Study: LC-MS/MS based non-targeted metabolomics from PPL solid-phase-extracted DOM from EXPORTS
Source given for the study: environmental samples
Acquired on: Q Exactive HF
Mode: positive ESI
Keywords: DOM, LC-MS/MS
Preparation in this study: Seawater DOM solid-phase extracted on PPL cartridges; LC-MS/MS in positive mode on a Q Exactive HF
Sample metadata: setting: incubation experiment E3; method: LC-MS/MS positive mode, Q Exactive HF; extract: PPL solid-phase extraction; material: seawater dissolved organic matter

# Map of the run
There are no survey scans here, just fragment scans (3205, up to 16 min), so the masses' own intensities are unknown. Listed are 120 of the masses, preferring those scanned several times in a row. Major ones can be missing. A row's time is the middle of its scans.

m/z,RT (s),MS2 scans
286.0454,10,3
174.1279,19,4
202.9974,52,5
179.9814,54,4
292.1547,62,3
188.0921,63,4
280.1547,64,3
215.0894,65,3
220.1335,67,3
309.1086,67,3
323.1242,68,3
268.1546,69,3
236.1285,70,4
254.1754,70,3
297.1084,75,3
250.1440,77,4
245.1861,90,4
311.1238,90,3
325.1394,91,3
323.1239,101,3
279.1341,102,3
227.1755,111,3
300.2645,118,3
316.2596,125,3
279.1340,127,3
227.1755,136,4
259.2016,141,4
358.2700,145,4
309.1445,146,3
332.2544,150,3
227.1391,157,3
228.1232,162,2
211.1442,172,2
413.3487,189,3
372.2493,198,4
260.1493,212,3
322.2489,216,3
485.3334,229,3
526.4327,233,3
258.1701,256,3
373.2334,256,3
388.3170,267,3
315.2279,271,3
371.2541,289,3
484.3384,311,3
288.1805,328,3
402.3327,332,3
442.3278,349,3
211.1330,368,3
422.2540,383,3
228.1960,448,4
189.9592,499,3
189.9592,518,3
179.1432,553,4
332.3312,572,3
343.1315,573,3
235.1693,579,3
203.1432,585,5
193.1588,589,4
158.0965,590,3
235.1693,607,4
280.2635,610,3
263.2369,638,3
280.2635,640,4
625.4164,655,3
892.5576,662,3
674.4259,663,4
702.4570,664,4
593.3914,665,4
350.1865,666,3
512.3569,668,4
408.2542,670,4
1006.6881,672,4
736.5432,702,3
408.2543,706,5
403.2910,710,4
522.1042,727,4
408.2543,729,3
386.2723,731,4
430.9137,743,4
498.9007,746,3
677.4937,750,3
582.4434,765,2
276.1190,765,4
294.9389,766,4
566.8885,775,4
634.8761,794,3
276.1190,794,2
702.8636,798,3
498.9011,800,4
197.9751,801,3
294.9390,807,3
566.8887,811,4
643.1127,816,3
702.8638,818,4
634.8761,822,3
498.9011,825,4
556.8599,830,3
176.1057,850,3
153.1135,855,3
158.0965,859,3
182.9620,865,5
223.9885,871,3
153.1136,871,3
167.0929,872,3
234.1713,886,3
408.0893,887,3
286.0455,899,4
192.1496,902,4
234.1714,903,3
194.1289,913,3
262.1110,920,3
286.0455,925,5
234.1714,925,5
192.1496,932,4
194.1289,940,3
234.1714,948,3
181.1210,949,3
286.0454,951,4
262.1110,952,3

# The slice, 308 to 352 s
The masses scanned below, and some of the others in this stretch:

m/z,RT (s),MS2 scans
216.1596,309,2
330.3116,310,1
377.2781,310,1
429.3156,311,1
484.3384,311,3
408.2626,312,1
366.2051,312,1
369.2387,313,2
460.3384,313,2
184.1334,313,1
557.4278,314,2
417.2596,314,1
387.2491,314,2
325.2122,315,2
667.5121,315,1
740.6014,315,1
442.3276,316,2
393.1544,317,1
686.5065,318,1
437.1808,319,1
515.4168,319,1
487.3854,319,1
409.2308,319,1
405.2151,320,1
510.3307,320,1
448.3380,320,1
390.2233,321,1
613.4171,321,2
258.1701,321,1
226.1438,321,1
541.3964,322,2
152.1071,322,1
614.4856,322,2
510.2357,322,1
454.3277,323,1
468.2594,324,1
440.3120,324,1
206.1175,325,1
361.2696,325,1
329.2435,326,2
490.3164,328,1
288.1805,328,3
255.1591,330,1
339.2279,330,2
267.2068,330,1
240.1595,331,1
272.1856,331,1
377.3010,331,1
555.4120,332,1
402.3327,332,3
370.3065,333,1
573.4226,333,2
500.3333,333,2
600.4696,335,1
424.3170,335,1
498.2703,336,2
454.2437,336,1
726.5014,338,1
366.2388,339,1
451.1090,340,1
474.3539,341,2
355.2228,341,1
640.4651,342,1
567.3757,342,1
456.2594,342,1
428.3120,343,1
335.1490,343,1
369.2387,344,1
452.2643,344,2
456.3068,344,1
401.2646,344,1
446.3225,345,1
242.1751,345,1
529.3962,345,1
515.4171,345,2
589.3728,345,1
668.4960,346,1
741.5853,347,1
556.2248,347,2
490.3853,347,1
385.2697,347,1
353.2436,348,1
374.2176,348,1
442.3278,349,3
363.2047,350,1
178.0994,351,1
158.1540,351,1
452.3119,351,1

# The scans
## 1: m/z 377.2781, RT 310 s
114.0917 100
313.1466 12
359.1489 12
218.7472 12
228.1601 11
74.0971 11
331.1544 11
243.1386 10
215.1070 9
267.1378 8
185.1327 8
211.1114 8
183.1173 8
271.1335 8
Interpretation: Fragments with one fitting formula: 114.0917 C6H12NO+, 74.0971 C4H12N+.

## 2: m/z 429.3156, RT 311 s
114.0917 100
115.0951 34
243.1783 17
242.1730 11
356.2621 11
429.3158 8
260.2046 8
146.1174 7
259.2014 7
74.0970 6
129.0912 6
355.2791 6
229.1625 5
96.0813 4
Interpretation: Fragments with one fitting formula: 129.0912 C7H13O2+, 114.0917 C6H12NO+, 74.0970 C4H12N+.

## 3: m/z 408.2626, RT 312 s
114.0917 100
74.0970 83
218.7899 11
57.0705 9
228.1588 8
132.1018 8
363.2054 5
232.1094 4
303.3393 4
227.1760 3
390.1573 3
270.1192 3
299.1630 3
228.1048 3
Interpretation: Fragments with one fitting formula: 114.0917 C6H12NO+, 74.0970 C4H12N+, 57.0705 C4H9+.

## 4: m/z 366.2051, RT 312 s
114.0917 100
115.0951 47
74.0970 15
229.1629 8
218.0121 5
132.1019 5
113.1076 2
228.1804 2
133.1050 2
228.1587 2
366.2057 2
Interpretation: Fragments with one fitting formula: 132.1019 C6H14NO2+, 114.0917 C6H12NO+, 74.0970 C4H12N+.

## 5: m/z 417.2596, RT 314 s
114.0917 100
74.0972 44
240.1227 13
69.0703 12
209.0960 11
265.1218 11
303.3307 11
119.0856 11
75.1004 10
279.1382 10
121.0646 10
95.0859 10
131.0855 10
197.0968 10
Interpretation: Ion C20H37N2O7+, likely [M+H]+ of C20H36N2O7; structure open. Estimated probability 0.91. Class: Fatty Acyls. A better scan would help confirm this.
Peaks: m/z 209.0960 C15H13O+; m/z 197.0968 C14H13O+; m/z 131.0855 C10H11+; m/z 121.0646 C8H9O+; m/z 119.0856 C9H11+; m/z 114.0917 C6H12NO+; m/z 95.0859 C7H11+; m/z 74.0972 C4H12N+; m/z 69.0703 C5H9+

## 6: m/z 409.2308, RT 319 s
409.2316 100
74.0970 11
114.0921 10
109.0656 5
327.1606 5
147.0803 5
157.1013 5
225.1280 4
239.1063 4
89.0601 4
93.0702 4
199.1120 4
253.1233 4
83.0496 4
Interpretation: Ion C19H34N2NaO6+, likely [M+Na]+ of C19H34N2O6; structure open. Another ion of the same compound would help confirm this. Estimated probability 0.93.
Peaks: m/z 409.2316 C19H34N2NaO6+ precursor; m/z 253.1233 C17H17O2+; m/z 225.1280 C16H17O+; m/z 199.1120 C14H15O+; m/z 157.1013 C12H13+; m/z 147.0803 C10H11O+; m/z 114.0921 C6H12NO+; m/z 109.0656 C7H9O+; m/z 93.0702 C7H9+; m/z 89.0601 C4H9O2+; m/z 83.0496 C5H7O+; m/z 74.0970 C4H12N+

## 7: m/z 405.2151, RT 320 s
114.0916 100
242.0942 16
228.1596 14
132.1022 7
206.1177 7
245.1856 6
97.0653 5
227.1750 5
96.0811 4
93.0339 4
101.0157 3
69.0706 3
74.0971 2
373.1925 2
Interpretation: Fragments with one fitting formula: 132.1022 C6H14NO2+, 114.0916 C6H12NO+, 97.0653 C6H9O+.

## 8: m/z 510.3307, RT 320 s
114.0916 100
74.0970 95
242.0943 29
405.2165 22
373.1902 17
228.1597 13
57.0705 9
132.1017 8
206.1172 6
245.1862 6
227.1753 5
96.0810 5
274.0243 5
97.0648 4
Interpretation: Fragments with one fitting formula: 114.0916 C6H12NO+, 74.0970 C4H12N+, 57.0705 C4H9+.

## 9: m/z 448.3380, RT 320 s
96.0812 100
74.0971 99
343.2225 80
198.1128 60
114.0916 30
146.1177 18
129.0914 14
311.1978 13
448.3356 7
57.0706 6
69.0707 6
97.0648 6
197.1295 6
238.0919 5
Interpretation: Ion C22H46N3O6+, likely [2M+NH4]+ of C11H21NO3; structure open. Another ion of the same compound would help confirm this. Estimated probability 0.79.
Peaks: m/z 448.3356 C22H46N3O6+ precursor; m/z 198.1128 C10H16NO3+; m/z 197.1295 C10H17N2O2+; m/z 146.1177 C7H16NO2+; m/z 129.0914 C7H13O2+; m/z 114.0916 C6H12NO+; m/z 97.0648 C6H9O+; m/z 96.0812 C6H10N+; m/z 74.0971 C4H12N+; m/z 69.0707 C5H9+; m/z 57.0706 C4H9+

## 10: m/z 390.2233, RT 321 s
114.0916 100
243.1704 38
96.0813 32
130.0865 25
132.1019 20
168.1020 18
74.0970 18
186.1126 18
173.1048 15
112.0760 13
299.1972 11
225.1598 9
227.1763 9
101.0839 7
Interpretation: Fragments with one fitting formula: 132.1019 C6H14NO2+, 130.0865 C6H12NO2+, 114.0916 C6H12NO+, 112.0760 C6H10NO+, 96.0813 C6H10N+, 74.0970 C4H12N+.

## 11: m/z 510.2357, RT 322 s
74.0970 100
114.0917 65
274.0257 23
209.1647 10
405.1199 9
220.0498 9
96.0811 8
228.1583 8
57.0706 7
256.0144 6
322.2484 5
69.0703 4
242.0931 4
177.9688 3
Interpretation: Fragments with one fitting formula: 114.0917 C6H12NO+, 96.0811 C6H10N+, 74.0970 C4H12N+, 57.0706 C4H9+.

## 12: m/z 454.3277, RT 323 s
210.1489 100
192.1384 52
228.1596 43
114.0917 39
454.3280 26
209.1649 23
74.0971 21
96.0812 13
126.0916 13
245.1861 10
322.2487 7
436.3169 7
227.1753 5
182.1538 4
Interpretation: Composition C24H44N3O5+; not identified further. Estimated probability 0.97.
Peaks: m/z 454.3280 C24H44N3O5+ precursor; m/z 245.1861 C12H25N2O3+; m/z 228.1596 C12H22NO3+; m/z 227.1753 C12H23N2O2+; m/z 210.1489 C12H20NO2+; m/z 209.1649 C12H21N2O+; m/z 192.1384 C12H18NO+; m/z 182.1538 C11H20NO+; m/z 126.0916 C7H12NO+; m/z 114.0917 C6H12NO+; m/z 96.0812 C6H10N+; m/z 74.0971 C4H12N+

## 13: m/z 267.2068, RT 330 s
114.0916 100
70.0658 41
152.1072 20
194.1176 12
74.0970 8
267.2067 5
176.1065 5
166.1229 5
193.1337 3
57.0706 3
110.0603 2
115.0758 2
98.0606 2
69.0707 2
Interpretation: Ion C15H27N2O2+, likely [M+H]+ of C15H26N2O2; structure open. Estimated probability 0.92.
Peaks: m/z 267.2067 C15H27N2O2+ precursor; m/z 194.1176 C11H16NO2+; m/z 166.1229 C10H16NO+; m/z 152.1072 C9H14NO+; m/z 114.0916 C6H12NO+; m/z 74.0970 C4H12N+; m/z 70.0658 C4H8N+

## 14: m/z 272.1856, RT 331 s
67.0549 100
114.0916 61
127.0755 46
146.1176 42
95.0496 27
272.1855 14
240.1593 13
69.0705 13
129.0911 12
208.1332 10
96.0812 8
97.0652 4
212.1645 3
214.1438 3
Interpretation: Composition C14H26NO4+; not identified further. Estimated probability 1.00. Class: Fatty Acyls.
Peaks: m/z 272.1855 C14H26NO4+ precursor; m/z 240.1593 C13H22NO3+; m/z 208.1332 C12H18NO2+; m/z 146.1176 C7H16NO2+; m/z 129.0911 C7H13O2+; m/z 127.0755 C7H11O2+; m/z 114.0916 C6H12NO+; m/z 97.0652 C6H9O+; m/z 96.0812 C6H10N+; m/z 95.0496 C6H7O+; m/z 69.0705 C5H9+; m/z 67.0549 C5H7+

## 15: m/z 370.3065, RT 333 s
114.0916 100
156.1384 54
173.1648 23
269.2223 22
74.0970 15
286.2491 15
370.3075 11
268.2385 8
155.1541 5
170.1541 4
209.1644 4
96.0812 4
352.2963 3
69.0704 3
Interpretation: Ion C20H40N3O3+, likely [M+H]+ of C20H39N3O3; structure open. Estimated probability 0.97. Class: Fatty Acyls.
Peaks: m/z 370.3075 C20H40N3O3+ precursor; m/z 286.2491 C15H32N3O2+; m/z 269.2223 C15H29N2O2+; m/z 268.2385 C15H30N3O+; m/z 173.1648 C9H21N2O+; m/z 170.1541 C10H20NO+; m/z 156.1384 C9H18NO+; m/z 155.1541 C9H19N2+; m/z 114.0916 C6H12NO+; m/z 74.0970 C4H12N+

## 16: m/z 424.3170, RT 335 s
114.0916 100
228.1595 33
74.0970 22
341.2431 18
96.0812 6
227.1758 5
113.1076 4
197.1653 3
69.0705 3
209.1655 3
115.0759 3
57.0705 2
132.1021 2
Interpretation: Best ion formula, uncertain: C23H42N3O4+. Another ion of the same compound would help confirm this. Estimated probability 0.90.
Peaks: m/z 228.1595 C12H22NO3+; m/z 227.1758 C12H23N2O2+; m/z 114.0916 C6H12NO+; m/z 96.0812 C6H10N+; m/z 74.0970 C4H12N+

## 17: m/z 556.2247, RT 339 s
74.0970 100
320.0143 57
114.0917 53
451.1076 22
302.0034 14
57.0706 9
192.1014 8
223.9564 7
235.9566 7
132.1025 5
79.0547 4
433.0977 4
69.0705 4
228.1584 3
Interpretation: Fragments with one fitting formula: 132.1025 C6H14NO2+, 114.0917 C6H12NO+, 74.0970 C4H12N+, 57.0706 C4H9+.

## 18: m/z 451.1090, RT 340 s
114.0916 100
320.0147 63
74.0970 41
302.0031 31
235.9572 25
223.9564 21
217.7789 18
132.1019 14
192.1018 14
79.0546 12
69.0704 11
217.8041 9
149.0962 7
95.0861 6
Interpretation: Fragments with one fitting formula: 149.0962 C10H13O+, 132.1019 C6H14NO2+, 114.0916 C6H12NO+, 95.0861 C7H11+, 79.0546 C6H7+, 74.0970 C4H12N+, 69.0704 C5H9+.

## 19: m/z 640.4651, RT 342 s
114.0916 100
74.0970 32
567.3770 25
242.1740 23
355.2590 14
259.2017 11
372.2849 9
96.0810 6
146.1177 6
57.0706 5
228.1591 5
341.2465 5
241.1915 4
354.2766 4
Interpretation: Fragments with one fitting formula: 146.1177 C7H16NO2+, 114.0916 C6H12NO+, 96.0810 C6H10N+, 74.0970 C4H12N+.

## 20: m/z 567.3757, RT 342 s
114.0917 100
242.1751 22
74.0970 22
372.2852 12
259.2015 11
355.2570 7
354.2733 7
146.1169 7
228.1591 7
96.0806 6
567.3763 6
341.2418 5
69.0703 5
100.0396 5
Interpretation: Best ion formula, uncertain: C29H51N4O7+. Estimated probability 0.55.
Peaks: m/z 567.3763 C29H51N4O7+ precursor; m/z 355.2570 C14H35N4O6+; m/z 242.1751 C13H24NO3+; m/z 114.0917 C6H12NO+; m/z 100.0396 C4H6NO2+; m/z 96.0806 C6H10N+; m/z 74.0970 C4H12N+; m/z 69.0703 C5H9+

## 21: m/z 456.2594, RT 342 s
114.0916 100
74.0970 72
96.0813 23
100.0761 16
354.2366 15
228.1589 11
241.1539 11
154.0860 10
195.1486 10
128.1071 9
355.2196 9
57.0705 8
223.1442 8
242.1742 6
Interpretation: Fragments with one fitting formula: 128.1071 C7H14NO+, 114.0916 C6H12NO+, 100.0761 C5H10NO+, 96.0813 C6H10N+, 74.0970 C4H12N+, 57.0705 C4H9+.

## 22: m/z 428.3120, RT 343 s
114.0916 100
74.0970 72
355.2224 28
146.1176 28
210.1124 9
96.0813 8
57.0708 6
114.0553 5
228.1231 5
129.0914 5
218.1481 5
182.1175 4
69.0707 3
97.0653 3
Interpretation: Best ion formula, uncertain: C22H42N3O5+. Estimated probability 0.55.
Peaks: m/z 228.1231 C11H18NO4+; m/z 210.1124 C11H16NO3+; m/z 182.1175 C10H16NO2+; m/z 146.1176 C7H16NO2+; m/z 129.0914 C7H13O2+; m/z 114.0916 C6H12NO+; m/z 114.0553 C5H8NO2+; m/z 96.0813 C6H10N+; m/z 74.0970 C4H12N+; m/z 57.0708 C4H9+

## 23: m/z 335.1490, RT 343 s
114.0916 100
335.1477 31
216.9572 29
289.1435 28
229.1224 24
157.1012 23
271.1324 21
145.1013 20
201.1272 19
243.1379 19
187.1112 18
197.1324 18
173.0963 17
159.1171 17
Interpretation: Composition C18H23O6+; not identified further. Estimated probability 1.00.
Peaks: m/z 335.1477 C18H23O6+ precursor; m/z 289.1435 C17H21O4+; m/z 243.1379 C16H19O2+; m/z 229.1224 C15H17O2+; m/z 201.1272 C14H17O+; m/z 197.1324 C15H17+; m/z 173.0963 C12H13O+; m/z 159.1171 C12H15+; m/z 157.1012 C12H13+; m/z 145.1013 C11H13+

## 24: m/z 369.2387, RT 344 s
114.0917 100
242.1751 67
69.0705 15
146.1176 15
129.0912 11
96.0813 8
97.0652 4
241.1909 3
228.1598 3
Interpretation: Best ion formula, uncertain: C19H33N2O5+. Estimated probability 0.80.
Peaks: m/z 242.1751 C13H24NO3+; m/z 146.1176 C7H16NO2+; m/z 129.0912 C7H13O2+; m/z 114.0917 C6H12NO+; m/z 96.0813 C6H10N+; m/z 69.0705 C5H9+

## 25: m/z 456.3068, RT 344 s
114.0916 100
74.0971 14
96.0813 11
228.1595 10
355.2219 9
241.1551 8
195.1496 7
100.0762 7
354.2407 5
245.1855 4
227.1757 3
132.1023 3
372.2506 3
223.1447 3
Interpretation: Best ion formula, uncertain: C23H42N3O6+. Another ion of the same compound would help confirm this. Estimated probability 0.65.
Peaks: m/z 354.2407 C18H32N3O4+; m/z 241.1551 C12H21N2O3+; m/z 228.1595 C12H22NO3+; m/z 195.1496 C11H19N2O+; m/z 114.0916 C6H12NO+; m/z 100.0762 C5H10NO+; m/z 96.0813 C6H10N+; m/z 74.0971 C4H12N+

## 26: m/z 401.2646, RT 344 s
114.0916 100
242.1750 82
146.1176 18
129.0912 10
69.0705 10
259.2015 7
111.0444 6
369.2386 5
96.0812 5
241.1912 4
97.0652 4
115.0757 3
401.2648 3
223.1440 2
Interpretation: [M+H]+ of C20H36N2O6; a weak lead is COC(=O)CCCCCNC(=O)CCCCC(=O)NCCCCCC(=O)OC or something close to it. Estimated probability 0.52. Class: Fatty Acyls.
Peaks: m/z 401.2648 C20H37N2O6+ precursor; m/z 369.2386 C19H33N2O5+; m/z 242.1750 C13H24NO3+; m/z 241.1912 C13H25N2O2+; m/z 146.1176 C7H16NO2+; m/z 129.0912 C7H13O2+; m/z 114.0916 C6H12NO+; m/z 111.0444 C6H7O2+; m/z 96.0812 C6H10N+; m/z 69.0705 C5H9+

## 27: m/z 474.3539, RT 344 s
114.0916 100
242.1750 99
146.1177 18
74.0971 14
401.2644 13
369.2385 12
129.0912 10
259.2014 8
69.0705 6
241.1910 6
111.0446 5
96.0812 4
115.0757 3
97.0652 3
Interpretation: Ion C24H48N3O6+, likely [M+NH4]+ of C24H44N2O6; structure open. Estimated probability 0.70.
Peaks: m/z 242.1750 C13H24NO3+; m/z 241.1910 C13H25N2O2+; m/z 146.1177 C7H16NO2+; m/z 129.0912 C7H13O2+; m/z 114.0916 C6H12NO+; m/z 111.0446 C6H7O2+; m/z 74.0971 C4H12N+; m/z 69.0705 C5H9+

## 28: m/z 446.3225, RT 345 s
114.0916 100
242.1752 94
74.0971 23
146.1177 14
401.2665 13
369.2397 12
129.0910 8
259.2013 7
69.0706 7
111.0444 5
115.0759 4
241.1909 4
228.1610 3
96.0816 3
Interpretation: Ion C22H44N3O6+, likely [M+NH4]+ of C22H40N2O6; structure open. Estimated probability 0.74. Class: Fatty Acyls.
Peaks: m/z 401.2665 C20H37N2O6+; m/z 369.2397 C19H33N2O5+; m/z 242.1752 C13H24NO3+; m/z 146.1177 C7H16NO2+; m/z 129.0910 C7H13O2+; m/z 114.0916 C6H12NO+; m/z 111.0444 C6H7O2+; m/z 74.0971 C4H12N+; m/z 69.0706 C5H9+

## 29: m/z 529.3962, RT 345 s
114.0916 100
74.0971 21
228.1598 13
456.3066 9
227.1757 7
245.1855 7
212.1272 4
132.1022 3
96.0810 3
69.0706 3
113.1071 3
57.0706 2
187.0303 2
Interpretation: Fragments with one fitting formula: 114.0916 C6H12NO+, 74.0971 C4H12N+. Tentative formulas, best first: C27H53N4O6+, score 0.14.

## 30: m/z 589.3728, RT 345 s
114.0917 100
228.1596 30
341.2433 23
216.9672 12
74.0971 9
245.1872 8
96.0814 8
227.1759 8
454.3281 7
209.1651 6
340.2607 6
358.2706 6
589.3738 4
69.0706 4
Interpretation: Best ion formula, uncertain: C29H54ClN4O6+. Estimated probability 0.55.
Peaks: m/z 589.3738 C29H54ClN4O6+ precursor; m/z 454.3281 C24H44N3O5+; m/z 358.2706 C18H36N3O4+; m/z 340.2607 C18H34N3O3+; m/z 245.1872 C12H25N2O3+; m/z 228.1596 C12H22NO3+; m/z 227.1759 C12H23N2O2+; m/z 209.1651 C12H21N2O+; m/z 114.0917 C6H12NO+; m/z 96.0814 C6H10N+; m/z 74.0971 C4H12N+
Candidates for C29H53ClN4O6 [M+H]+, with the chance of each: 0.15 O=C(O)CCCCCNC(=O)CCCCCNC(=O)CCCCCNC(=O)CCCCCNC(=O)CCCCCl (in silico); 0.85 none of these

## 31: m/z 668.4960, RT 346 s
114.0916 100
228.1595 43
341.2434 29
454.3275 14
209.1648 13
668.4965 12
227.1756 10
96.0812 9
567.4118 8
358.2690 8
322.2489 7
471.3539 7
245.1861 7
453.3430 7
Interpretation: Ion C35H66N5O7+, likely [M+H]+ of C35H65N5O7; structure open. Estimated probability 0.74.
Peaks: m/z 668.4965 C35H66N5O7+ precursor; m/z 567.4118 C30H55N4O6+; m/z 341.2434 C16H31N5O3+•; m/z 245.1861 C12H25N2O3+; m/z 228.1595 C12H22NO3+; m/z 227.1756 C12H23N2O2+; m/z 209.1648 C12H21N2O+; m/z 114.0916 C6H12NO+; m/z 96.0812 C6H10N+
Candidates for C35H65N5O7 [M+H]+, with the chance of each: 0.07 CCCCC(=O)NCCCCCC(=O)NCCCCCC(=O)NCCCCCC(=O)NCCCCCC(=O)NCCCCCC(=O)O (in silico); 0.03 CC(C)CC(=O)NCCCCCC(=O)NCCCCCC(=O)NCCCCCC(=O)NCCCCCC(=O)NCCCCCC(=O)O (in silico); 0.90 none of these

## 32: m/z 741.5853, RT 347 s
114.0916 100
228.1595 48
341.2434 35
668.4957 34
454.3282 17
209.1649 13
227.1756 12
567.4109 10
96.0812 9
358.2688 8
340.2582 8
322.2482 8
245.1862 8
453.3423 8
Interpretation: Fragments with one fitting formula: 114.0916 C6H12NO+, 96.0812 C6H10N+.

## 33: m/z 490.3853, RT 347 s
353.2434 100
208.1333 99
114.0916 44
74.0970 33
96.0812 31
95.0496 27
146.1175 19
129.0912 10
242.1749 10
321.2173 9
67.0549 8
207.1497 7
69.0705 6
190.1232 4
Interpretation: Fragments with one fitting formula: 129.0912 C7H13O2+, 114.0916 C6H12NO+, 96.0812 C6H10N+, 95.0496 C6H7O+, 74.0970 C4H12N+, 69.0705 C5H9+, 67.0549 C5H7+.

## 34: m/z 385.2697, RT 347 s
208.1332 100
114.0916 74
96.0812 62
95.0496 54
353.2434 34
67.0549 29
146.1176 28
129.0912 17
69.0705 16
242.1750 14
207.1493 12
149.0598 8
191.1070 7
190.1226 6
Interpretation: Ion C20H37N2O5+, likely [M+H]+ of C20H36N2O5; structure open. Estimated probability 0.89. Class: Fatty Acyls.
Peaks: m/z 242.1750 C13H24NO3+; m/z 208.1332 C12H18NO2+; m/z 207.1493 C12H19N2O+; m/z 191.1070 C12H15O2+; m/z 190.1226 C12H16NO+; m/z 149.0598 C9H9O2+; m/z 146.1176 C7H16NO2+; m/z 129.0912 C7H13O2+; m/z 114.0916 C6H12NO+; m/z 96.0812 C6H10N+; m/z 95.0496 C6H7O+; m/z 69.0705 C5H9+; m/z 67.0549 C5H7+

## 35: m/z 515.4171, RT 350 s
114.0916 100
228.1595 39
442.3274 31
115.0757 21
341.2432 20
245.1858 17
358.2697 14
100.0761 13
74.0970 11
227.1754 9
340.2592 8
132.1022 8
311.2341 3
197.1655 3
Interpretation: Fragments with one fitting formula: 132.1022 C6H14NO2+, 115.0757 C6H11O2+, 114.0916 C6H12NO+, 100.0761 C5H10NO+, 74.0970 C4H12N+.

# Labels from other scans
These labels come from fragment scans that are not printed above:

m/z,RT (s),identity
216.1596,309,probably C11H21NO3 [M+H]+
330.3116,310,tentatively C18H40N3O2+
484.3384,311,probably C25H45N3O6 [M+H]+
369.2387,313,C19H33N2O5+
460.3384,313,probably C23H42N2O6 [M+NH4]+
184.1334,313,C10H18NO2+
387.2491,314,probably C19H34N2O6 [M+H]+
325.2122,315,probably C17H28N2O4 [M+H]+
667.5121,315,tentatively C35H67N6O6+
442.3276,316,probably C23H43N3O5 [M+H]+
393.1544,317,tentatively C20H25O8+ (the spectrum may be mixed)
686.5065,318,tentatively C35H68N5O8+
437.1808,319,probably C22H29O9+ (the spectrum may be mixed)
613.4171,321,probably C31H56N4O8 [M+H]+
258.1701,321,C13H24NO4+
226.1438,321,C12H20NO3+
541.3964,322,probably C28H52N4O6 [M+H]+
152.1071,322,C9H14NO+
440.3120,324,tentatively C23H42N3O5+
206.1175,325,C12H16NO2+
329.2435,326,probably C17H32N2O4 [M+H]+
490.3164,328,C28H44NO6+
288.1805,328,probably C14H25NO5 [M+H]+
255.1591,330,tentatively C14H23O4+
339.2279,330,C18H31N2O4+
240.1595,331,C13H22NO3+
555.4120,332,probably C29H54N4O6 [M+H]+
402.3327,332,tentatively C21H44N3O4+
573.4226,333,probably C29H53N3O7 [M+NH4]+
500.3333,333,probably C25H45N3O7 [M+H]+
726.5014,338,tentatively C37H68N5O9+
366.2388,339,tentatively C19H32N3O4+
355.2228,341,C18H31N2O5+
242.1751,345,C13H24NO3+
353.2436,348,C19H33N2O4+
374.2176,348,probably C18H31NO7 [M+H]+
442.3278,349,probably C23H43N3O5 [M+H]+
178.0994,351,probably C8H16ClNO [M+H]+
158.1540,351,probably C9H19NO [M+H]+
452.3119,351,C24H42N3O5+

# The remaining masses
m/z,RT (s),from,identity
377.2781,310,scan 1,not assigned
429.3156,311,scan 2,not assigned
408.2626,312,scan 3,not assigned
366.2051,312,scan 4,not assigned
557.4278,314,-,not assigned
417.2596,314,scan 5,probably C20H36N2O7 [M+H]+
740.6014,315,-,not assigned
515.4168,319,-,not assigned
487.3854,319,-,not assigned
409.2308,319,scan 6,probably C19H34N2O6 [M+Na]+
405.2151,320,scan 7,not assigned
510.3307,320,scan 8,not assigned
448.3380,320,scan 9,probably C11H21NO3 [2M+NH4]+
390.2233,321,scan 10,not assigned
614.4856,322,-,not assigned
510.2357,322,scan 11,not assigned
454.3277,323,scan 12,C24H44N3O5+
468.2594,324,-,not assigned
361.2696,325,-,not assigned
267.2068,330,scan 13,probably C15H26N2O2 [M+H]+
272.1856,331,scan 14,C14H26NO4+
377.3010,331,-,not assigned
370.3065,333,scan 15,probably C20H39N3O3 [M+H]+
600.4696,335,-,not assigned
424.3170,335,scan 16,tentatively C23H42N3O4+
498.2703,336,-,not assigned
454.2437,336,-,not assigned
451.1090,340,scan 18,not assigned
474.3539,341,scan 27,probably C24H44N2O6 [M+NH4]+
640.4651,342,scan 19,not assigned
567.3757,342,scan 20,tentatively C29H51N4O7+
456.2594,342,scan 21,not assigned
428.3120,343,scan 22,tentatively C22H42N3O5+
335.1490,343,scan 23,C18H23O6+
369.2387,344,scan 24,tentatively C19H33N2O5+
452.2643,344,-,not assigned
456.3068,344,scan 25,tentatively C23H42N3O6+
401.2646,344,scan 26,"tentatively COC(=O)CCCCCNC(=O)CCCCC(=O)NCCCCCC(=O)OC or an isomer, C20H36N2O6 [M+H]+, usually a lab contaminant"
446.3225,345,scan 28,probably C22H40N2O6 [M+NH4]+
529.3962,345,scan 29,not assigned
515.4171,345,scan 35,not assigned
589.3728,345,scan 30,tentatively C29H54ClN4O6+
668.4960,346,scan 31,probably C35H65N5O7 [M+H]+
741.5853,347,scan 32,not assigned
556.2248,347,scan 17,not assigned
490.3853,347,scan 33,not assigned
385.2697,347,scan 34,probably C20H36N2O5 [M+H]+
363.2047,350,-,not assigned